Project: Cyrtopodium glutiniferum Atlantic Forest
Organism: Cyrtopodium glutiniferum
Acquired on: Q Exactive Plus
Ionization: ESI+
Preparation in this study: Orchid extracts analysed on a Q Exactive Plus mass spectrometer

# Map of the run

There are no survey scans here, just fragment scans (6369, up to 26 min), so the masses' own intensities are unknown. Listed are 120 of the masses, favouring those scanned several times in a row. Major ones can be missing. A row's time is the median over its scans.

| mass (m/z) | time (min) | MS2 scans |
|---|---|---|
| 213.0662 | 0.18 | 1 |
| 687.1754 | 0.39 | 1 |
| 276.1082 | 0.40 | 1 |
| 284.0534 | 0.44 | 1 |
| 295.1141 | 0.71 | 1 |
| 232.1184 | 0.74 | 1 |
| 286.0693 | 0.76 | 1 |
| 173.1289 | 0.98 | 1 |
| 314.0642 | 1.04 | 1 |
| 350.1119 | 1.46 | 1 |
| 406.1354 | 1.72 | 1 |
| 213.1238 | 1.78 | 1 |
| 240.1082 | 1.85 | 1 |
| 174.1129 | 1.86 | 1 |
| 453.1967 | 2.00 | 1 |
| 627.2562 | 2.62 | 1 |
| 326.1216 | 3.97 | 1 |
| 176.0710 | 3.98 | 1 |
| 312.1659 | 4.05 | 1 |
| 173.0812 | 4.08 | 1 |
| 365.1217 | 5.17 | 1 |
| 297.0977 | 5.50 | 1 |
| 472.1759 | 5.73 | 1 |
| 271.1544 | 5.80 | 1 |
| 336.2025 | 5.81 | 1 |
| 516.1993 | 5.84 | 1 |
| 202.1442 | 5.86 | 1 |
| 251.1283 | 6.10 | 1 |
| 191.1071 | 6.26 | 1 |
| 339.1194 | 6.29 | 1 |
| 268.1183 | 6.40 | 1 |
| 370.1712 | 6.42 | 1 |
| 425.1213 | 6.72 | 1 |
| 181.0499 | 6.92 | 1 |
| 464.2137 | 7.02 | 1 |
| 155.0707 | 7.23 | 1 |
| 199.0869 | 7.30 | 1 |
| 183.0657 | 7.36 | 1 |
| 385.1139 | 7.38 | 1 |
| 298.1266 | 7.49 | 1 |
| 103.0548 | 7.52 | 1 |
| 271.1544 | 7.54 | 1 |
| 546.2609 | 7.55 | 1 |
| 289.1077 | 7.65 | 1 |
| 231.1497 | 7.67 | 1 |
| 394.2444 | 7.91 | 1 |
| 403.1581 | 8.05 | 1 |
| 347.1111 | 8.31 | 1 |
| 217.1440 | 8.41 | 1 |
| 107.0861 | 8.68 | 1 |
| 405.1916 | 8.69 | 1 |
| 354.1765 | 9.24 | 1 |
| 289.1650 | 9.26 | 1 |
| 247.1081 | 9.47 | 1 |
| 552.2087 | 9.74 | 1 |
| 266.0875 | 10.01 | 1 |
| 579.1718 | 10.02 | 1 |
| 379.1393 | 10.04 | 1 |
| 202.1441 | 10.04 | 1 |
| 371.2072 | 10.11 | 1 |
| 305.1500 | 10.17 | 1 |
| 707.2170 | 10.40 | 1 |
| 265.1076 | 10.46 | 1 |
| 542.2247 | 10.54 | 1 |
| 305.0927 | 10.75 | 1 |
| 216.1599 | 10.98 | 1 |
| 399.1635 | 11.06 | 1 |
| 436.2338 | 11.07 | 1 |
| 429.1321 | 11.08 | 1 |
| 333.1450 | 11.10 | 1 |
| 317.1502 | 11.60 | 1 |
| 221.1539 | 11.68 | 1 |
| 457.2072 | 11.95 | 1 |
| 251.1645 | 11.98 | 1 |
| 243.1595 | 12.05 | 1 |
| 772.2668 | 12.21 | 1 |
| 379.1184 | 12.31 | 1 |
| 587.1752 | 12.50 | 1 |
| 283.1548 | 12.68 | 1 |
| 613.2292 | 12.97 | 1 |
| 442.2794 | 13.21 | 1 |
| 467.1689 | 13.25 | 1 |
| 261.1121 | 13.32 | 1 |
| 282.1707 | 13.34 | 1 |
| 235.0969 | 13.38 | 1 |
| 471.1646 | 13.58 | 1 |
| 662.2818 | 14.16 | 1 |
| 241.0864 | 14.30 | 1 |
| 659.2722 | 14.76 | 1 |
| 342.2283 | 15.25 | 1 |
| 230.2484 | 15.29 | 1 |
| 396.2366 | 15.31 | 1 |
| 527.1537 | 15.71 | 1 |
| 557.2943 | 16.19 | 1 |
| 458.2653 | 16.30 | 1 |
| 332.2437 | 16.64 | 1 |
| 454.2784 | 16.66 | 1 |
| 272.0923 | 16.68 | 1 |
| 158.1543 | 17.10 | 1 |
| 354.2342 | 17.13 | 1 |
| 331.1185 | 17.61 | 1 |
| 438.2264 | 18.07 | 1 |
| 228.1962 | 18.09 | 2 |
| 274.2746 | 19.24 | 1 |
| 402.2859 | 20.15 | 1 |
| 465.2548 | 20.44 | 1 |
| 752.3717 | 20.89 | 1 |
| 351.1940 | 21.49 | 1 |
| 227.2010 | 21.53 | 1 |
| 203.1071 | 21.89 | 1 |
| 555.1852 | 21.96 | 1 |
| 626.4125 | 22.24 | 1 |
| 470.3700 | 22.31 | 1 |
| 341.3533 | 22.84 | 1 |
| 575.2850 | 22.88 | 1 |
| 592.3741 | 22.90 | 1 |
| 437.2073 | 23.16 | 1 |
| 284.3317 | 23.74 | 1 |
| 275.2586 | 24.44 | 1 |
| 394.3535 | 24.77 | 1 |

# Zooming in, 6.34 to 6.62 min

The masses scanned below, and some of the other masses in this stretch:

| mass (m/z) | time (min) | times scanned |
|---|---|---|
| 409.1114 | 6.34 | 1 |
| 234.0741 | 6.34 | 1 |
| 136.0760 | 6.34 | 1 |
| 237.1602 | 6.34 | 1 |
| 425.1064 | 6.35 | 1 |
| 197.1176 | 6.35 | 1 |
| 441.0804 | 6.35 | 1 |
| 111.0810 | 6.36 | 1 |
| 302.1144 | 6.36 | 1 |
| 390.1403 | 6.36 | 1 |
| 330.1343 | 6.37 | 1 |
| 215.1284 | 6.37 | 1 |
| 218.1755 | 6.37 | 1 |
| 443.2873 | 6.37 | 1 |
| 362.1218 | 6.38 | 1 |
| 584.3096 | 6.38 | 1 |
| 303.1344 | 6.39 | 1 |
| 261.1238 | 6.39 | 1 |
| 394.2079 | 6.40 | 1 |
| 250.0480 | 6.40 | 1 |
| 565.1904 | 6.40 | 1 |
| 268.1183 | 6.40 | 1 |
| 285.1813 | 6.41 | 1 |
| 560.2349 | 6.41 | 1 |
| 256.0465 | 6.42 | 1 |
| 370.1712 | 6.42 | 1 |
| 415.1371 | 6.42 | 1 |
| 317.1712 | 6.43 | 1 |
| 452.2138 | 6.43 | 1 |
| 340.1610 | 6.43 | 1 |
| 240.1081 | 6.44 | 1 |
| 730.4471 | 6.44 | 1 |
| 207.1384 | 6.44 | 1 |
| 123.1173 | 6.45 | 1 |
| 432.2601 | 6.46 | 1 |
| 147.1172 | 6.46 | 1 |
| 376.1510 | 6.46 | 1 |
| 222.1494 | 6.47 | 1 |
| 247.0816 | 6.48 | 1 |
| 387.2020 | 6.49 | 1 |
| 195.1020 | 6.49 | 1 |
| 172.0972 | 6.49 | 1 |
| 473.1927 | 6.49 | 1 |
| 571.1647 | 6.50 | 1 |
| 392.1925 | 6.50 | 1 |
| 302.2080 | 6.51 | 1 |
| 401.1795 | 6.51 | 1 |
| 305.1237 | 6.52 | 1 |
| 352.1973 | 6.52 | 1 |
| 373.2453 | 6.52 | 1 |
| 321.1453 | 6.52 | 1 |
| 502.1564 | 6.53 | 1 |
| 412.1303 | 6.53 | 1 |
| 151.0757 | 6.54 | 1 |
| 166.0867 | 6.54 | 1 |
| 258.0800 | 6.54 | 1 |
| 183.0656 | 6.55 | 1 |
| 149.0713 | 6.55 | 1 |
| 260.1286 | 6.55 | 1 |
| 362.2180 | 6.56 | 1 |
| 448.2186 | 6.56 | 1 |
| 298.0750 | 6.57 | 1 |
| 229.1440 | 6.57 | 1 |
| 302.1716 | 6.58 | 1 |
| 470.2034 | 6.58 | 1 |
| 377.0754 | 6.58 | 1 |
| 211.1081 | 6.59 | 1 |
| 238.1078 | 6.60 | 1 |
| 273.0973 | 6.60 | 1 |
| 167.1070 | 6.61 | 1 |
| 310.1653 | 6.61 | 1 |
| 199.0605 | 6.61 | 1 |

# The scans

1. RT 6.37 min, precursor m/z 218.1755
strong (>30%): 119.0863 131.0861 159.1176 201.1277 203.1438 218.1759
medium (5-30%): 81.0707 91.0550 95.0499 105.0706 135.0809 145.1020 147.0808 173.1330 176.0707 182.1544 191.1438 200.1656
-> Tentative composition C11H24NO3+.

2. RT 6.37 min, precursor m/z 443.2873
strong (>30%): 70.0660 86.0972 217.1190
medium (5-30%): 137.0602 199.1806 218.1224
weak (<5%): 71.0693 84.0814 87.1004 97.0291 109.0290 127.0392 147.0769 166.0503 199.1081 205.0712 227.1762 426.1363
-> C21H39N4O6+; most likely C21H38N4O6 as [M+H]+. No structure assigned. Estimated probability 0.99. Class: Polypeptides.
Ranked candidates for C21H38N4O6 [M+H]+: 0.05 CCC(C)C(N)C(=O)NC(C(=O)N1CCCC1C(=O)NC(C(=O)O)C(C)O)C(C)CC (in silico) | 0.04 CCC(C)C(NC(=O)C(N)CC(C)C)C(=O)N1CCCC1C(=O)NC(C(=O)O)C(C)O (in silico) | 0.03 CCC(C)C(N)C(=O)NC(CC(C)C)C(=O)N1CCCC1C(=O)NC(C(=O)O)C(C)O (in silico) | 0.88 none of these
Fragment ions: 227.1762: C12H23N2O2+ | 217.1190: C9H17N2O4+ | 199.1806: C11H23N2O+ | 137.0602: C8H9O2+ | 86.0972: C5H12N+ | 70.0660: C4H8N+

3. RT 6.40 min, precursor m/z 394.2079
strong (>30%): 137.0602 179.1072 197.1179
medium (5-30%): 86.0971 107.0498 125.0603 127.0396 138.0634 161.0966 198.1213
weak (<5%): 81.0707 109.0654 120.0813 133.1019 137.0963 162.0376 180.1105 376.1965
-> The ion is C17H32NO9+. Estimated probability 0.99.
Fragment ions: 197.1179: C11H17O3+ (loss of C6H15NO6) | 179.1072: C11H15O2+ | 161.0966: C11H13O+ | 137.0602: C8H9O2+ | 127.0396: C6H7O3+ | 125.0603: C7H9O2+ | 107.0498: C7H7O+

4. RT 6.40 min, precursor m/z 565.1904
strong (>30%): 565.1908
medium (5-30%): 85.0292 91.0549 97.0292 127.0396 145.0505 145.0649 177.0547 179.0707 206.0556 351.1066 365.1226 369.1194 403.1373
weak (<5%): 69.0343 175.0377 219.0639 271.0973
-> C25H34NaO13+; most likely C25H34O13 as [M+Na]+. No structure assigned. This ion alone may not settle the call. Estimated probability 0.92.
Fragment ions: 565.1908: precursor | 403.1373: C19H24NaO8+ (loss of C6H10O5) | 369.1194: C17H21O9+ (loss of C8H13NaO4) | 365.1226: C16H22NaO8+ | 351.1066: C15H20NaO8+ | 271.0973: C16H15O4+ | 219.0639: C10H12NaO4+ | 206.0556: C9H11NaO4+• | 179.0707: C10H11O3+ | 177.0547: C10H9O3+ | 175.0377: C8H8NaO3+ | 145.0649: C10H9O+ | 145.0505: C6H9O4+ | 127.0396: C6H7O3+ | 97.0292: C5H5O2+ | 91.0549: C7H7+ | 85.0292: C4H5O2+ | 69.0343: C4H5O+

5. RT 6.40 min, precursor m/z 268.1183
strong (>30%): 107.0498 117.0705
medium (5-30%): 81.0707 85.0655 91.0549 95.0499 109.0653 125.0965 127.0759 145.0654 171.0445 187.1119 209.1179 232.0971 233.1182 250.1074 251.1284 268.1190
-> The ion is C13H18NO5+. Estimated probability 0.99.
Fragment ions: 268.1190: precursor | 232.0971: C13H14NO3+ (loss of 2 H2O) | 209.1179: C12H17O3+ (loss of CHNO2) | 171.0445: C11H7O2+ | 145.0654: C10H9O+ (loss of C3H9NO4) | 127.0759: C7H11O2+ (loss of C6H7NO3) | 125.0965: C8H13O+ (loss of C5H5NO4) | 117.0705: C9H9+ (loss of C4H9NO5) | 109.0653: C7H9O+ (loss of C6H9NO4) | 107.0498: C7H7O+ (loss of C6H11NO4) | 95.0499: C6H7O+ (loss of C7H11NO4) | 91.0549: C7H7+ (loss of C6H11NO5) | 85.0655: C5H9O+ (loss of C8H9NO4) | 81.0707: C6H9+ (loss of C7H9NO5)

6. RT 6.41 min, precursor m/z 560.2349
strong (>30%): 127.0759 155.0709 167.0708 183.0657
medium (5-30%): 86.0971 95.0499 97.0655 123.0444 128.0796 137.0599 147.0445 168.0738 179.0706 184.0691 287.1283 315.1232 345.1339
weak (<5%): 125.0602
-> Comes out with scan 4, and together they fit one molecule, C25H34O13, as [M+Na]+ there and [M+NH4]+ here. The ion is then C25H38NO13+.
Fragment ions: 183.0657: C9H11O4+ | 179.0706: C10H11O3+ | 167.0708: C9H11O3+ | 155.0709: C8H11O3+ | 147.0445: C9H7O2+ | 137.0599: C8H9O2+ | 127.0759: C7H11O2+ | 125.0602: C7H9O2+ | 123.0444: C7H7O2+ | 97.0655: C6H9O+ | 95.0499: C6H7O+

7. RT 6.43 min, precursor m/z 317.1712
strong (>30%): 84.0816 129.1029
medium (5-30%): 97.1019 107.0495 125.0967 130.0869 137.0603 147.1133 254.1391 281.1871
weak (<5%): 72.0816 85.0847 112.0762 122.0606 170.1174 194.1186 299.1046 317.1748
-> C14H25N2O6+; most likely C14H24N2O6 as [M+H]+. No structure assigned. Estimated probability 0.84. Class: Carboxylic acids and derivatives.
Ranked candidates for C14H24N2O6 [M+H]+: 0.07 NCCCCC(NC(=O)CCCCCC(=O)C(=O)O)C(=O)O (in silico) | 0.06 NC(=O)CCC(NC(=O)CCCCCCCC(=O)O)C(=O)O (in silico) | 0.87 none of these
Fragment ions: 317.1748: precursor | 254.1391: C13H20NO4+ (loss of CH5NO2) | 147.1133: C6H15N2O2+ (loss of C8H10O4) | 137.0603: C8H9O2+ (loss of C6H16N2O4) | 130.0869: C6H12NO2+ (loss of C8H13NO4) | 129.1029: C6H13N2O+ (loss of C8H12O5) | 125.0967: C8H13O+ (loss of C6H12N2O5) | 112.0762: C6H10NO+ | 107.0495: C7H7O+ | 97.1019: C7H13+ | 84.0816: C5H10N+

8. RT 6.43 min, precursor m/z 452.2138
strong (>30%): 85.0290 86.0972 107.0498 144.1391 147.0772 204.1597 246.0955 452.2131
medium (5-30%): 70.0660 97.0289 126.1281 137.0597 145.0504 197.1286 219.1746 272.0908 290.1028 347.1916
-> Tentative composition C19H34NO11+. This ion alone may not settle the call. Estimated probability 0.75.
Fragment ions: 452.2131: precursor | 272.0908: C12H16O7+• | 219.1746: C15H23O+ | 204.1597: C10H22NO3+ | 145.0504: C6H9O4+ | 144.1391: C8H18NO+ | 137.0597: C8H9O2+ | 126.1281: C8H16N+ | 107.0498: C7H7O+ | 97.0289: C5H5O2+ | 86.0972: C5H12N+ | 85.0290: C4H5O2+ | 70.0660: C4H8N+

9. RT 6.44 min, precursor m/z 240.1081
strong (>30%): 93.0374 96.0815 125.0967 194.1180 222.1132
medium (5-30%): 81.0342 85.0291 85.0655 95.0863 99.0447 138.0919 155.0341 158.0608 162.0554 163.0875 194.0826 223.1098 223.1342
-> Unknown.

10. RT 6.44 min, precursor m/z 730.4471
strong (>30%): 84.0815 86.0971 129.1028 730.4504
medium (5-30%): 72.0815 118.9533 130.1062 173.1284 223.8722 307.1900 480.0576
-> C32H60N9O10+; most likely C32H59N9O10 as [M+H]+. No structure assigned. Estimated probability 0.95. Class: Carboxylic acids and derivatives.
Fragment ions: 730.4504: precursor | 307.1900: C14H23N6O2+ | 129.1028: C6H13N2O+ | 86.0971: C5H12N+ | 84.0815: C5H10N+ | 72.0815: C4H10N+

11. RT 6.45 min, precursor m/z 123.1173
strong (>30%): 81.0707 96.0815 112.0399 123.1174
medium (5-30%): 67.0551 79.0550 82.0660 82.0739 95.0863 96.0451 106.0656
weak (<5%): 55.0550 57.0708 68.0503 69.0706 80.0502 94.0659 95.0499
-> The ion is C9H15+. Possibly formed in the source. Estimated probability 0.97.
Fragment ions: 123.1174: precursor | 95.0863: C7H11+ (loss of C2H4) | 81.0707: C6H9+ (loss of C3H6) | 79.0550: C6H7+ (loss of C3H8) | 67.0551: C5H7+ (loss of C4H8)

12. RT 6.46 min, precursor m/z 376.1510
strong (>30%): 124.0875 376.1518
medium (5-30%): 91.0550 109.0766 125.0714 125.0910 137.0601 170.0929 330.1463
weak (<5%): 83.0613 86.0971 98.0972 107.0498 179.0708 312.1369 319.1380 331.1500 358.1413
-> C18H22N3O6+; most likely C18H21N3O6 as [M+H]+. No structure assigned. Estimated probability 0.84. Class: Carboxylic acids and derivatives.
Fragment ions: 376.1518: precursor | 330.1463: C17H20N3O4+ (loss of CH2O2) | 170.0929: C7H12N3O2+ | 137.0601: C8H9O2+ | 125.0714: C6H9N2O+ | 124.0875: C6H10N3+ | 109.0766: C6H9N2+ | 91.0550: C7H7+ | 83.0613: C4H7N2+

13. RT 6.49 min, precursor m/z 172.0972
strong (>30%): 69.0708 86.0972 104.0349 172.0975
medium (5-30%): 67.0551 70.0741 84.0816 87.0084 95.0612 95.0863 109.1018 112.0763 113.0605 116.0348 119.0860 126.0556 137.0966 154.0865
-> C8H14NO3+; most likely C8H13NO3 as [M+H]+. No structure assigned. Estimated probability 0.73.
Fragment ions: 172.0975: precursor | 154.0865: C8H12NO2+ (loss of H2O) | 126.0556: C6H8NO2+ (loss of C2H6O) | 116.0348: C4H6NO3+ (loss of C4H8) | 113.0605: C6H9O2+ (loss of C2H5NO) | 112.0763: C6H10NO+ (loss of C2H4O2) | 104.0349: C3H6NO3+ (loss of C5H8) | 95.0863: C7H11+ (loss of CH3NO3) | 87.0084: C3H3O3+ (loss of C5H11N) | 86.0972: C5H12N+ (loss of C3H2O3) | 84.0816: C5H10N+ (loss of C3H4O3) | 69.0708: C5H9+ (loss of C3H5NO3) | 67.0551: C5H7+ (loss of C3H7NO3)

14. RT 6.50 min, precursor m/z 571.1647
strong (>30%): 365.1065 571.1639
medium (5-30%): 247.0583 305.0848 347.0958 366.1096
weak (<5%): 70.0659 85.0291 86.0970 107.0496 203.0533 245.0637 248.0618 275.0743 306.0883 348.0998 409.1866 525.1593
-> C23H32NaO15+; most likely C23H32O15 as [M+Na]+. No structure assigned. Estimated probability 0.94. Class: Organooxygen compounds.
Fragment ions: 571.1639: precursor | 365.1065: C12H22NaO11+ | 347.0958: C12H20NaO10+ | 275.0743: C9H16NaO8+ | 247.0583: C11H12NaO5+ | 245.0637: C8H14NaO7+ | 107.0496: C7H7O+

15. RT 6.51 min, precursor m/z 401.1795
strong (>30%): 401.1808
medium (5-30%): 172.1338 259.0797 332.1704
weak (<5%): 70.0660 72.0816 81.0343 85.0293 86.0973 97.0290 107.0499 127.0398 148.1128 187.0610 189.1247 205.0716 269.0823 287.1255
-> Low-mass fragments fit 172.1338 C9H18NO2+, 148.1128 C10H14N+, 127.0398 C6H7O3+, 107.0499 C7H7O+, 97.0290 C5H5O2+, 86.0973 C5H12N+, 85.0293 C4H5O2+, 81.0343 C5H5O+.

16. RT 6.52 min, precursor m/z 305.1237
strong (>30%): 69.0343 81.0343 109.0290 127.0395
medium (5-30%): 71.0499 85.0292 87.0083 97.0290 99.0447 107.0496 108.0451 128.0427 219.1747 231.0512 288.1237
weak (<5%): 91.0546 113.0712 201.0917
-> The ion is C13H21O8+. Estimated probability 0.93.
Fragment ions: 231.0512: C9H11O7+ (loss of C4H10O) | 127.0395: C6H7O3+ (loss of C7H14O5) | 109.0290: C6H5O2+ (loss of C7H16O6) | 107.0496: C7H7O+ (loss of C6H14O7) | 99.0447: C5H7O2+ | 97.0290: C5H5O2+ | 91.0546: C7H7+ | 87.0083: C3H3O3+ | 85.0292: C4H5O2+ | 81.0343: C5H5O+ | 71.0499: C4H7O+ | 69.0343: C4H5O+

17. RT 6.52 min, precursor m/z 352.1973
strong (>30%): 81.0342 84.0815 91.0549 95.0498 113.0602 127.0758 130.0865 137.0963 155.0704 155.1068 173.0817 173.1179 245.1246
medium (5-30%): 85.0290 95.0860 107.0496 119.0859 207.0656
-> Low-mass fragments fit 173.1179 C9H17O3+, 173.0817 C8H13O4+, 130.0865 C6H12NO2+, 127.0758 C7H11O2+, 119.0859 C9H11+, 113.0602 C6H9O2+, 107.0496 C7H7O+, 95.0860 C7H11+, 95.0498 C6H7O+, 91.0549 C7H7+, 85.0290 C4H5O2+, 84.0815 C5H10N+, 81.0342 C5H5O+.

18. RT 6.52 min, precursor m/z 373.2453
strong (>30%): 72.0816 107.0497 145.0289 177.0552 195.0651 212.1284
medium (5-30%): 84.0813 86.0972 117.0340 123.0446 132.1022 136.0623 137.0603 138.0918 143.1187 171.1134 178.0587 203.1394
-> Low-mass fragments fit 171.1134 C8H15N2O2+, 143.1187 C7H15N2O+, 138.0918 C8H12NO+, 137.0603 C8H9O2+, 136.0623 C5H6N5+, 132.1022 C6H14NO2+, 123.0446 C7H7O2+, 107.0497 C7H7O+, 86.0972 C5H12N+, 84.0813 C5H10N+, 72.0816 C4H10N+.

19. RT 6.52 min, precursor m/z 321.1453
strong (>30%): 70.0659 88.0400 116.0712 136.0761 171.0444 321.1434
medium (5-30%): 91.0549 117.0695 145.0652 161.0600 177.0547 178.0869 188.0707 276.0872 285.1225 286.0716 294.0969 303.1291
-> C16H21N2O5+; most likely C16H20N2O5 as [M+H]+. No structure assigned. Estimated probability 0.85.
Fragment ions: 321.1434: precursor | 276.0872: C14H14NO5+ (loss of C2H7N) | 188.0707: C11H10NO2+ (loss of C5H11NO3) | 178.0869: C10H12NO2+ (loss of C6H9NO3) | 177.0547: C10H9O3+ (loss of C6H12N2O2) | 171.0444: C11H7O2+ (loss of C5H14N2O3) | 161.0600: C10H9O2+ (loss of C6H12N2O3) | 145.0652: C10H9O+ (loss of C6H12N2O4) | 136.0761: C8H10NO+ (loss of C8H11NO4) | 116.0712: C5H10NO2+ | 91.0549: C7H7+ | 88.0400: C3H6NO2+ | 70.0659: C4H8N+

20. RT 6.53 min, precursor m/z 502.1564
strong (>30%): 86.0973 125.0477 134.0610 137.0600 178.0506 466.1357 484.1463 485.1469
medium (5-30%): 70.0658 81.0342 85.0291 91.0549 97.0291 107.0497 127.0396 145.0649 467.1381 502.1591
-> C21H28NO13+; most likely C21H27NO13 as [M+H]+. No structure assigned. Estimated probability 0.84.
Fragment ions: 502.1591: precursor | 484.1463: C21H26NO12+ (loss of H2O) | 466.1357: C21H24NO11+ (loss of 2 H2O) | 178.0506: C9H8NO3+ | 145.0649: C10H9O+ | 137.0600: C8H9O2+ | 134.0610: C8H8NO+ | 127.0396: C6H7O3+ | 125.0477: C6H7NO2+• | 107.0497: C7H7O+ | 97.0291: C5H5O2+ | 91.0549: C7H7+ | 86.0973: C5H12N+ | 85.0291: C4H5O2+ | 81.0342: C5H5O+ | 70.0658: C4H8N+

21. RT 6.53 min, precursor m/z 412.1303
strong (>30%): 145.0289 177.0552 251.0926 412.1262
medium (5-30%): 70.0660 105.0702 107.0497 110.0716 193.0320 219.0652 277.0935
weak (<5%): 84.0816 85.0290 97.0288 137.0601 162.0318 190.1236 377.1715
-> Low-mass fragments fit 110.0716 C5H8N3+, 107.0497 C7H7O+, 105.0702 C8H9+, 70.0660 C4H8N+. Ranked ion formulas (unconfirmed): C19H21F3N3O2S+ 0.22.

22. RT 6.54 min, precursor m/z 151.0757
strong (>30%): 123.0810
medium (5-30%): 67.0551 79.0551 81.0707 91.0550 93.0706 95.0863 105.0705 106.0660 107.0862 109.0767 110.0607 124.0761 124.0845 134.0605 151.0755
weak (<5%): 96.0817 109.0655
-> The ion is C9H11O2+. Estimated probability 1.00.
Ranked candidates for C9H12O3 [M+H-H2O]+: 0.12 4-(cyclopenten-1-yl)-4-oxobutanoic acid, O=C(O)CCC(=O)C1=CCCC1 | 0.08 3-(4-oxocyclohex-2-en-1-yl)propanoic acid, O=C(O)CCC1C=CC(=O)CC1 | 0.80 none of these
Fragment ions: 151.0755: precursor | 123.0810: C8H11O+ (loss of CO) | 109.0655: C7H9O+ (loss of C2H2O) | 107.0862: C8H11+ (loss of CO2) | 105.0705: C8H9+ (loss of CH2O2) | 95.0863: C7H11+ (loss of C2O2) | 93.0706: C7H9+ (loss of C2H2O2) | 91.0550: C7H7+ (loss of C2H4O2) | 81.0707: C6H9+ (loss of C3H2O2) | 79.0551: C6H7+ (loss of C3H4O2) | 67.0551: C5H7+ (loss of C4H4O2)

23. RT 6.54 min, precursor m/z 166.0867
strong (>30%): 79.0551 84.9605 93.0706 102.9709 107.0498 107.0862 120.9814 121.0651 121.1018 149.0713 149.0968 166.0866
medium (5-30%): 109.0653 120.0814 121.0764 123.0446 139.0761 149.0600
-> C9H12NO2+; most likely C9H11NO2 as [M+H]+. No structure assigned. Estimated probability 0.77.
Fragment ions: 166.0866: precursor | 149.0600: C9H9O2+ (loss of NH3) | 139.0761: C8H11O2+ (loss of HCN) | 123.0446: C7H7O2+ (loss of C2H5N) | 121.0651: C8H9O+ (loss of CH3NO) | 120.0814: C8H10N+ (loss of CH2O2) | 109.0653: C7H9O+ (loss of C2H3NO) | 107.0862: C8H11+ (loss of CHNO2) | 107.0498: C7H7O+ (loss of C2H5NO) | 93.0706: C7H9+ (loss of C2H3NO2) | 79.0551: C6H7+ (loss of C3H5NO2)

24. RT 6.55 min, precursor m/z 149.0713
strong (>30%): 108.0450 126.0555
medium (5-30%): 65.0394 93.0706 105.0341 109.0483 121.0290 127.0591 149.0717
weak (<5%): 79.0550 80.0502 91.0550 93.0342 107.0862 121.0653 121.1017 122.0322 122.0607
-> Tentative composition C8H9N2O+.

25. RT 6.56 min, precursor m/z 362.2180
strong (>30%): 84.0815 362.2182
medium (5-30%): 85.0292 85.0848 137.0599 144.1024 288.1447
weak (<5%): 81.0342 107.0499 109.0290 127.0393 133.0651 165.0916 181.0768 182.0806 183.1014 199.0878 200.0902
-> Ranked ion formulas (unconfirmed): C17H32NO7+ 0.60. Assuming C17H32NO7+: fragments: 288.1447 C13H22NO6+, 137.0599 C8H9O2+, 85.0292 C4H5O2+.

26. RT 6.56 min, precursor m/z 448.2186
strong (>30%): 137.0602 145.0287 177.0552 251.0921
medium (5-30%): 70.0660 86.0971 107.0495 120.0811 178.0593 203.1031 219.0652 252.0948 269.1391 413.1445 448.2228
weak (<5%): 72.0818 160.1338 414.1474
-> Low-mass fragments fit 120.0811 C8H10N+, 107.0495 C7H7O+, 86.0971 C5H12N+, 70.0660 C4H8N+.

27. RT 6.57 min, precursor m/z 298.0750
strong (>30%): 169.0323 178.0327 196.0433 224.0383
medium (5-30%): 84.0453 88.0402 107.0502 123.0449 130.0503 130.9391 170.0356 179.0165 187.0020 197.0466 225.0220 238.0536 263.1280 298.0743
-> The ion is C13H16NO5S+. Estimated probability 0.94.
Fragment ions: 298.0743: precursor | 238.0536: C11H12NO3S+ (loss of C2H4O2) | 225.0220: C10H9O4S+ (loss of C3H7NO) | 224.0383: C10H10NO3S+ (loss of C3H6O2) | 196.0433: C9H10NO2S+ (loss of C4H6O3) | 179.0165: C9H7O2S+ (loss of C4H9NO3) | 178.0327: C9H8NOS+ (loss of C4H8O4) | 169.0323: C8H9O2S+ (loss of C5H7NO3) | 130.0503: C5H8NO3+ (loss of C8H8O2S) | 123.0449: C7H7O2+ (loss of C6H9NO3S) | 107.0502: C7H7O+ (loss of C6H9NO4S) | 88.0402: C3H6NO2+ | 84.0453: C4H6NO+

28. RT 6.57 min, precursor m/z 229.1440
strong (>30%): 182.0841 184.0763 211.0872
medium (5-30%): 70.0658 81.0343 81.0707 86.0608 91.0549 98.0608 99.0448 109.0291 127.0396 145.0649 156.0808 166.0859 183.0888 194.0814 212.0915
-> Low-mass fragments fit 127.0396 C6H7O3+, 99.0448 C5H7O2+, 81.0707 C6H9+, 81.0343 C5H5O+, 70.0658 C4H8N+.

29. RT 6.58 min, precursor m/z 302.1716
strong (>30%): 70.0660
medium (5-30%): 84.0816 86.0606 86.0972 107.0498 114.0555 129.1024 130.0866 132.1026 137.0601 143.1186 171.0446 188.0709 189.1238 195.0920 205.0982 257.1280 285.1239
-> C13H24N3O5+; most likely C13H23N3O5 as [M+H]+. No structure assigned. Estimated probability 0.78.
Fragment ions: 257.1280: C12H19NO5+• | 205.0982: C11H13N2O2+ | 189.1238: C8H17N2O3+ (loss of C5H7NO2) | 188.0709: C11H10NO2+ | 143.1186: C7H15N2O+ (loss of C6H9NO4) | 137.0601: C8H9O2+ (loss of C5H15N3O3) | 132.1026: C6H14NO2+ (loss of C7H10N2O3) | 130.0866: C6H12NO2+ (loss of C7H12N2O3) | 129.1024: C6H13N2O+ (loss of C7H11NO4) | 114.0555: C5H8NO2+ (loss of C8H16N2O3) | 107.0498: C7H7O+ (loss of C6H17N3O4) | 86.0972: C5H12N+ | 86.0606: C4H8NO+ | 84.0816: C5H10N+ | 70.0660: C4H8N+

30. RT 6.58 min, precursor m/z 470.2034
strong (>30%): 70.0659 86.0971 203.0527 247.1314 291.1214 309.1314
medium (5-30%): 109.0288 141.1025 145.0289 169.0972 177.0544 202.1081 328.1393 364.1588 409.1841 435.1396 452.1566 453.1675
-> Tentative composition C22H32NO10+. This ion alone may not settle the call.

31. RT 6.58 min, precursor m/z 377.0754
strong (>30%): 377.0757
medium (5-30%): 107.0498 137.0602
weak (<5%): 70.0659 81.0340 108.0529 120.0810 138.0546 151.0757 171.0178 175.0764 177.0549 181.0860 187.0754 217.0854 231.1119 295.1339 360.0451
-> C15H18KN2O7+; most likely C15H18N2O7 as [M+K]+. No structure assigned. This ion alone may not settle the call. Estimated probability 0.72.
Fragment ions: 377.0757: precursor | 187.0754: C12H11O2+ (loss of C3H7KN2O5) | 181.0860: C10H13O3+ (loss of C5H5KN2O4) | 177.0549: C10H9O3+ | 175.0764: C11H11O2+ | 171.0178: C4H8KN2O3+ | 151.0757: C9H11O2+ | 137.0602: C8H9O2+ | 120.0810: C8H10N+ | 107.0498: C7H7O+ | 81.0340: C5H5O+ | 70.0659: C4H8N+

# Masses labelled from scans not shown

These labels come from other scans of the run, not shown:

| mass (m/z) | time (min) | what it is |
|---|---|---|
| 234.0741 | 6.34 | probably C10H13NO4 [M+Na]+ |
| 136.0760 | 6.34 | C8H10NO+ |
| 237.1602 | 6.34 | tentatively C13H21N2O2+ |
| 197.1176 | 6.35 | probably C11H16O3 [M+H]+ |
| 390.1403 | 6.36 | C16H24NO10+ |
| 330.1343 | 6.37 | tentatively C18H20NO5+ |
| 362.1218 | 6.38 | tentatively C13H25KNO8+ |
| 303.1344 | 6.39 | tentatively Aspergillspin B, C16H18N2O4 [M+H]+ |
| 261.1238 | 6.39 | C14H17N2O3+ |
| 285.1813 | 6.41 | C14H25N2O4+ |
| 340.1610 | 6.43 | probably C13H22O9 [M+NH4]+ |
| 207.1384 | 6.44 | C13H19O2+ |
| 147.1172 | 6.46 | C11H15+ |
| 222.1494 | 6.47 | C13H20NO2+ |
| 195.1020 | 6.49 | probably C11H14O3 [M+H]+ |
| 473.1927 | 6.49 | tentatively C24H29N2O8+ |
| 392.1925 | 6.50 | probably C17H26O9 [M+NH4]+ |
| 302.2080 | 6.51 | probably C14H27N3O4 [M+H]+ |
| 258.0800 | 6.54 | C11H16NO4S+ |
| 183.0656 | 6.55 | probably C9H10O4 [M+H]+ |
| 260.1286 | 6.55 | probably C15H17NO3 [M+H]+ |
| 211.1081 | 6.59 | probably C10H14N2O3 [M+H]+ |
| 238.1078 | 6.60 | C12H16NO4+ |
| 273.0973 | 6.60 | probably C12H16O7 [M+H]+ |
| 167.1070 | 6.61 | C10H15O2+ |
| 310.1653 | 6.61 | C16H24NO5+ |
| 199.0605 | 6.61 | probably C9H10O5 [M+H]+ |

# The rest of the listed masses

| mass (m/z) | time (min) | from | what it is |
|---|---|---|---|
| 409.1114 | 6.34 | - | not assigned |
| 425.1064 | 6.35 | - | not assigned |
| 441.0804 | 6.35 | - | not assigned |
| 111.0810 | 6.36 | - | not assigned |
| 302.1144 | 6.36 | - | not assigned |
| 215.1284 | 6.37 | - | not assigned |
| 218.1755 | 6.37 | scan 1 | tentatively C11H24NO3+ |
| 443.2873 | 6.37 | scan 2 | probably C21H38N4O6 [M+H]+ |
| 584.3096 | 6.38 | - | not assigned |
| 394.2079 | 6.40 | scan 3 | C17H32NO9+ |
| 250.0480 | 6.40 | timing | probably [M+K]+ of the molecule that gives 234.0741 (C10H13NO4) |
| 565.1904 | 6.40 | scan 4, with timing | probably [M+Na]+ of the molecule that gives 560.2349 (C25H34O13) |
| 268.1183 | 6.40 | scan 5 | C13H18NO5+ |
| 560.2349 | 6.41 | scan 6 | probably C25H34O13 [M+NH4]+ |
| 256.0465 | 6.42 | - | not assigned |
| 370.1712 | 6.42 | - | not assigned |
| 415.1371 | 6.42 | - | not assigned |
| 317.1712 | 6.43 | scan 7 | probably C14H24N2O6 [M+H]+ |
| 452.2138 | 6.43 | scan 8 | tentatively C19H34NO11+ |
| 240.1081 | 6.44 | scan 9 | not assigned |
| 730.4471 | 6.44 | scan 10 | probably C32H59N9O10 [M+H]+ |
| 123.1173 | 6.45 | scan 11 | probably C9H15+ |
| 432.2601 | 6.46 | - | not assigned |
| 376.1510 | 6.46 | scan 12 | probably C18H21N3O6 [M+H]+ |
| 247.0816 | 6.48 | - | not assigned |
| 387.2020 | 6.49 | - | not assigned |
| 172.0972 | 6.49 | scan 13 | probably C8H13NO3 [M+H]+ |
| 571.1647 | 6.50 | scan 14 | probably C23H32O15 [M+Na]+ |
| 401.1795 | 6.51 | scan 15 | not assigned |
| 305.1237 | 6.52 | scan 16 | C13H21O8+ |
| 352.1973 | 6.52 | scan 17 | not assigned |
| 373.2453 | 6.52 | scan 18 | not assigned |
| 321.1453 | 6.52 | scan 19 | probably C16H20N2O5 [M+H]+ |
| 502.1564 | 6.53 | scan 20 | probably C21H27NO13 [M+H]+ |
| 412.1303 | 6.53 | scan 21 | not assigned |
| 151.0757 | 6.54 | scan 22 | C9H11O2+ |
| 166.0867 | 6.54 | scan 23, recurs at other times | probably C9H11NO2 [M+H]+ (perhaps background, or a peak's tail) |
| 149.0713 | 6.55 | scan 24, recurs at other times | tentatively C8H9N2O+ (perhaps background, or a peak's tail) |
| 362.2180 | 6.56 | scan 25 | not assigned |
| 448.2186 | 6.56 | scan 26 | not assigned |
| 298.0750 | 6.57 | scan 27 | C13H16NO5S+ |
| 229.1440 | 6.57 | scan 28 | not assigned |
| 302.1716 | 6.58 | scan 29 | probably C13H23N3O5 [M+H]+ |
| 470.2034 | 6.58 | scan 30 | tentatively C22H32NO10+ |
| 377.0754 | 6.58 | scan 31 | probably C15H18N2O7 [M+K]+ |

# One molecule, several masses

- At 6.34 min, 2 masses probably come from one molecule, C10H13NO4: 234.0741 [M+Na]+ and 250.0480 [M+K]+.
- At 6.41 min, 2 masses probably come from one molecule, C25H34O13: 560.2349 [M+NH4]+ and 565.1904 [M+Na]+.